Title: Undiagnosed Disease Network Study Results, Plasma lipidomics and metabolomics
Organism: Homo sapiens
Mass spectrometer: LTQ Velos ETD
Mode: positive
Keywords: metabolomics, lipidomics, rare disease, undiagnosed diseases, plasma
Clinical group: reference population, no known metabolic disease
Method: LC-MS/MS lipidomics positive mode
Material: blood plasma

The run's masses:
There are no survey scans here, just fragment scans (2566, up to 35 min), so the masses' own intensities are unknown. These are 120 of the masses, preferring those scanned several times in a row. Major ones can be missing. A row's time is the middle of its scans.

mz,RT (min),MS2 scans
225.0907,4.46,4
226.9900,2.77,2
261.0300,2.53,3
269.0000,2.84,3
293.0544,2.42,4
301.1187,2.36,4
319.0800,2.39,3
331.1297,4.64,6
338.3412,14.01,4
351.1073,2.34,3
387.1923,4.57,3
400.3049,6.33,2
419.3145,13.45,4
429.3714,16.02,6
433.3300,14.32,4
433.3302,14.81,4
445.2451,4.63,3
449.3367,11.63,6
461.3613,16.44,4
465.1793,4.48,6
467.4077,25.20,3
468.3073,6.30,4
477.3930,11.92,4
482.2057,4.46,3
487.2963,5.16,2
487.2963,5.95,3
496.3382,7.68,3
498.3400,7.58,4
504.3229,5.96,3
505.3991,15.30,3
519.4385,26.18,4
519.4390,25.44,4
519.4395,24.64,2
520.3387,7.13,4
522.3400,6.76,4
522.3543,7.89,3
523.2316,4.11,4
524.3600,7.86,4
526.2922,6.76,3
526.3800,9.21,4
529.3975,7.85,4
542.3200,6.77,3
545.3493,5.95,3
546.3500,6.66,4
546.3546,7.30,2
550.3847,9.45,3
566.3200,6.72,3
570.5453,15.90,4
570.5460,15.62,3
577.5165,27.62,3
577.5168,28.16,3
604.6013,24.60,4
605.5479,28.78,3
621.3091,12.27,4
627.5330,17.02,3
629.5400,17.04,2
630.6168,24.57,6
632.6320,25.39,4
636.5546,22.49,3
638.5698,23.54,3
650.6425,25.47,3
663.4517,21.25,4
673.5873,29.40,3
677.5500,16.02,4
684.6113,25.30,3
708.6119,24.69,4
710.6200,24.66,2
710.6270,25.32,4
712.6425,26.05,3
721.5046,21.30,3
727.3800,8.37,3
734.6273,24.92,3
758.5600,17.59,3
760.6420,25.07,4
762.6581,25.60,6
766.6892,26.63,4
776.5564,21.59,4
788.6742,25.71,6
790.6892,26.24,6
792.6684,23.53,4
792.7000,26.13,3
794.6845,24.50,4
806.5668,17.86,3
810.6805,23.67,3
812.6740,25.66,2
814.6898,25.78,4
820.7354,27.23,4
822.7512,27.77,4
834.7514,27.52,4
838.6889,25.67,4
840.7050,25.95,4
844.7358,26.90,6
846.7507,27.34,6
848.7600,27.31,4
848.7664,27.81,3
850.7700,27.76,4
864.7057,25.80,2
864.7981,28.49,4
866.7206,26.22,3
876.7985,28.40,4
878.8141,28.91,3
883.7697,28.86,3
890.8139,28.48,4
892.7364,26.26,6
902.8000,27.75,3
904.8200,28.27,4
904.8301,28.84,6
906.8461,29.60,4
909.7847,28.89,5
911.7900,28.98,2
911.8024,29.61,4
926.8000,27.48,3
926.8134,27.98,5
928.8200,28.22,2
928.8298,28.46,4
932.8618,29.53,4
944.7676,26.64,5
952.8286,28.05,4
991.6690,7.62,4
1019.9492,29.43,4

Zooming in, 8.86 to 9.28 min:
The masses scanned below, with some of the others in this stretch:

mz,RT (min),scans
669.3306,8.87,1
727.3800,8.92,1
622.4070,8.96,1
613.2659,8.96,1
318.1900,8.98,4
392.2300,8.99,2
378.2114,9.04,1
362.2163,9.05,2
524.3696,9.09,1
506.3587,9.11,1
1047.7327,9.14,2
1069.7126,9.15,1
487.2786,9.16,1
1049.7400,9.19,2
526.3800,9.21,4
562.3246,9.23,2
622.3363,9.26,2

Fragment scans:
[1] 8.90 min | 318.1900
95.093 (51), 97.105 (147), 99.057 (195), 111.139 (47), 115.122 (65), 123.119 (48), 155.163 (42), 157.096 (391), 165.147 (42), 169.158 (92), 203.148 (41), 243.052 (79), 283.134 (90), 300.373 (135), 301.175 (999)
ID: The ion is C15H28NO6+. This scan alone may not settle the call. Much of the strong signal is not assigned to this ion.

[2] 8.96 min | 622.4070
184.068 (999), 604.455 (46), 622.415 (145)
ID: Best ion formula, uncertain: C31H61NO9P+.

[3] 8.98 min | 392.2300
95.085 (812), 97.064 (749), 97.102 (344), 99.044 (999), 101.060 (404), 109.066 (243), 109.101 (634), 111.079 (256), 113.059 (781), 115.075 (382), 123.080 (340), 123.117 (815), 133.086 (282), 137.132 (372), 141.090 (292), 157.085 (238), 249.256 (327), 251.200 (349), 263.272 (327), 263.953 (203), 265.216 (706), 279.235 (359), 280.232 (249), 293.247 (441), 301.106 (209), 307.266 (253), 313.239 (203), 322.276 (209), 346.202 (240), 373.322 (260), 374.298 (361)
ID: By mass alone: 137.132 C10H17+, 133.086 C6H13O3+, 123.117 C9H15+, 123.080 C8H11O+, 113.059 C6H9O2+, 109.101 C8H13+, 101.060 C5H9O2+, 99.044 C5H7O2+, 97.102 C7H13+, 97.064 C6H9O+, 95.085 C7H11+. Commonly read as 133.086 (polyethylene glycol unit), though other structures fit.

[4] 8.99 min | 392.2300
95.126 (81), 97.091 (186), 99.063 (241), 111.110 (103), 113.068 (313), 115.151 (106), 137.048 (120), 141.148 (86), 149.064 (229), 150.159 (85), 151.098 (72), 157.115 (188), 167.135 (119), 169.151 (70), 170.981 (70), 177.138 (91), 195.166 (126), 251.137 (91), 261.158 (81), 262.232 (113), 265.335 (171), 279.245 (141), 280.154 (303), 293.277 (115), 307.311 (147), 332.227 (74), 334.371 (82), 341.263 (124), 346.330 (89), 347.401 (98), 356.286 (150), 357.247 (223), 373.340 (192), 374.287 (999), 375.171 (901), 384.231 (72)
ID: By mass alone: 151.098 C7H11N4+.

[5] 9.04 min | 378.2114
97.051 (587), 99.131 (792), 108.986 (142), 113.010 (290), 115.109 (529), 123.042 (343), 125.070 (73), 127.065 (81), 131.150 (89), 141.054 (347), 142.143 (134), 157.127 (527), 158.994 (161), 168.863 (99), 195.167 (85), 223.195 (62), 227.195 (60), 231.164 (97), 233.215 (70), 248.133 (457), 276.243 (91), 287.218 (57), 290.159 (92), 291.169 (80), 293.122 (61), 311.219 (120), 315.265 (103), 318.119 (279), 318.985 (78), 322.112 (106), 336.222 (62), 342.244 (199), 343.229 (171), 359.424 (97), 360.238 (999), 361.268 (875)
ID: By mass alone: 141.054 C7H9O3+.

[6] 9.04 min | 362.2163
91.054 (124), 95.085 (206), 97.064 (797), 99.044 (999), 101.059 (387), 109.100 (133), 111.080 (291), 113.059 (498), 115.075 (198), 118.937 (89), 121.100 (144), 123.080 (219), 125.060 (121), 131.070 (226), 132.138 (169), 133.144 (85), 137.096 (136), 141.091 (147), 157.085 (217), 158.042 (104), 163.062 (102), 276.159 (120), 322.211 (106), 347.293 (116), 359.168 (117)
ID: C17H32NO7+; most likely C17H28O7 as [M+NH4]+. No structure assigned. (p = 0.79).
Fragment ions:
- 276.159 C16H22NO3+
- 163.062 C9H9NO2+•
- 157.085 C8H13O3+
- 141.091 C8H13O2+
- 137.096 C9H13O+
- 131.070 C6H11O3+
- 125.060 C7H9O2+
- 123.080 C8H11O+
- 121.100 C9H13+
- 115.075 C6H11O2+
- 113.059 C6H9O2+
- 111.080 C7H11O+
- 109.100 C8H13+
- 101.059 C5H9O2+
- 99.044 C5H7O2+
- 97.064 C6H9O+
- 95.085 C7H11+
- 91.054 C7H7+

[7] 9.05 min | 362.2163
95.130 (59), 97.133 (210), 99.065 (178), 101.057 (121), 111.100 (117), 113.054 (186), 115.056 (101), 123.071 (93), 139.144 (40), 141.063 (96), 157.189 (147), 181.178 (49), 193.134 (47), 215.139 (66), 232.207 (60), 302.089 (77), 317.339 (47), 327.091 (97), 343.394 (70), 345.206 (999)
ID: The ion is C17H32NO7+. This scan alone may not settle the call.

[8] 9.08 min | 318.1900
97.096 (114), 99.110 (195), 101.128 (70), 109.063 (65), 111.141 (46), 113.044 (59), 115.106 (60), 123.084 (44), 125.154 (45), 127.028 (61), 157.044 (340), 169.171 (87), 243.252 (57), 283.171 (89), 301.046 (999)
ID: The ion is C15H28NO6+. This scan alone may not settle the call. Much of the strong signal is not assigned to this ion.

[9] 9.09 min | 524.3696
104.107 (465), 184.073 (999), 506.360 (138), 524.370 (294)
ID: Fragments are those of a lysophosphatidylcholine. Mass fits LPC 18:0, C26H54NO7P, as [M+H]+.
Fragment ions:
- 524.370 precursor
- 506.360 C26H53NO6P+
- 184.073 C5H15NO4P+
- 104.107 C5H14NO+

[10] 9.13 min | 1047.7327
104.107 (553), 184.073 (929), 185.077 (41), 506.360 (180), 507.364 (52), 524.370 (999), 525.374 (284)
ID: Elutes with scan 9, and the two masses fit one molecule, C26H54NO7P, as [M+H]+ there and [2M+H]+ here. That would make the ion C52H109N2O14P2+.
Fragment ions:
- 184.073 C5H15NO4P+
- 104.107 C5H14NO+

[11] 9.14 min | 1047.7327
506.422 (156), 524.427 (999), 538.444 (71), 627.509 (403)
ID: Appears at about the same time as scan 9, and the two masses fit one molecule, C26H54NO7P, as [M+H]+ there and [2M+H]+ here. The ion is then C52H109N2O14P2+.

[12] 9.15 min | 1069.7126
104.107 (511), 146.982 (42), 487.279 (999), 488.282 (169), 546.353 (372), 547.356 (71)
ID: Comes out with scan 9, and the two masses fit one molecule, C26H54NO7P, as [M+H]+ there and [2M+Na]+ here. That would make the ion C52H108N2NaO14P2+.
Fragment ions:
- 146.982 C2H5NaO4P+
- 104.107 C5H14NO+

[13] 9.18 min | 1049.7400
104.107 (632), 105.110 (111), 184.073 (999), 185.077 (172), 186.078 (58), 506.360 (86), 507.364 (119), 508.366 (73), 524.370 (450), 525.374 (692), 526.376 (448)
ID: Best ion formula, uncertain: C52H109N2O14P2+. The selected precursor is its M+2 isotope peak. (p = 0.84)

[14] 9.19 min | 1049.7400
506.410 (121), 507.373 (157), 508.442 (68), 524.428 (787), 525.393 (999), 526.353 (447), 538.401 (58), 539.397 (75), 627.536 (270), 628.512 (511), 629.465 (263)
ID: Best ion formula, uncertain: C52H109N2O14P2+. The selected precursor is its M+2 isotope peak.

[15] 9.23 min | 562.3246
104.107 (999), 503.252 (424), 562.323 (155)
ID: Tentatively the lipid LPC 18:0 (C26H54NO7P, [M+K]+). (p = 0.69).
Fragment ions:
- 562.323 precursor
- 503.252 C23H45KO7P+
- 104.107 C5H14NO+

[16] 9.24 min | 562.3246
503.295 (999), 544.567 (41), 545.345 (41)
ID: The ion is C26H54KNO7P+. This scan alone may not settle the call. Much of the strong signal is not assigned to this ion.

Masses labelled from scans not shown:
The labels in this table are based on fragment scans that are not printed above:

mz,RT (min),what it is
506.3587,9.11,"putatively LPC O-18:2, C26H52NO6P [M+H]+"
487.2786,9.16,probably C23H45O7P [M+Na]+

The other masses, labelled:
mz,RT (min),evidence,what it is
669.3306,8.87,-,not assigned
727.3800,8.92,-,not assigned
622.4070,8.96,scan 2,tentatively C31H61NO9P+
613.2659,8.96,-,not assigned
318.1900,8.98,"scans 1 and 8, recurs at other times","probably C15H28NO6+ (the spectrum may be mixed) (perhaps background, or a peak's tail)"
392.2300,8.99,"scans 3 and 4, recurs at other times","not assigned (perhaps background, or a peak's tail)"
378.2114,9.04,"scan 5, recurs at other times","not assigned (perhaps background, or a peak's tail)"
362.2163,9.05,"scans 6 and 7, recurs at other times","probably C17H28O7 [M+NH4]+ (perhaps background, or a peak's tail)"
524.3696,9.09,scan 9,"LPC 18:0, C26H54NO7P [M+H]+"
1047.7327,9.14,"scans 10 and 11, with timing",probably [2M+H]+ of the molecule that gives 524.3696 (LPC 18:0)
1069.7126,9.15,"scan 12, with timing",probably [2M+Na]+ of the molecule that gives 524.3696 (LPC 18:0)
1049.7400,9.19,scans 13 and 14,perhaps an isotope peak of C52H109N2O14P2+
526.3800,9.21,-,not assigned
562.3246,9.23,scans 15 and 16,"tentatively LPC 18:0, C26H54NO7P [M+K]+"
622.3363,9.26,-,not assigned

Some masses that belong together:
- At 9.09 min, 3 masses probably come from one molecule, LPC 18:0 (C26H54NO7P): 524.3696 [M+H]+, 1047.7327 [2M+H]+ and 1069.7126 [2M+Na]+.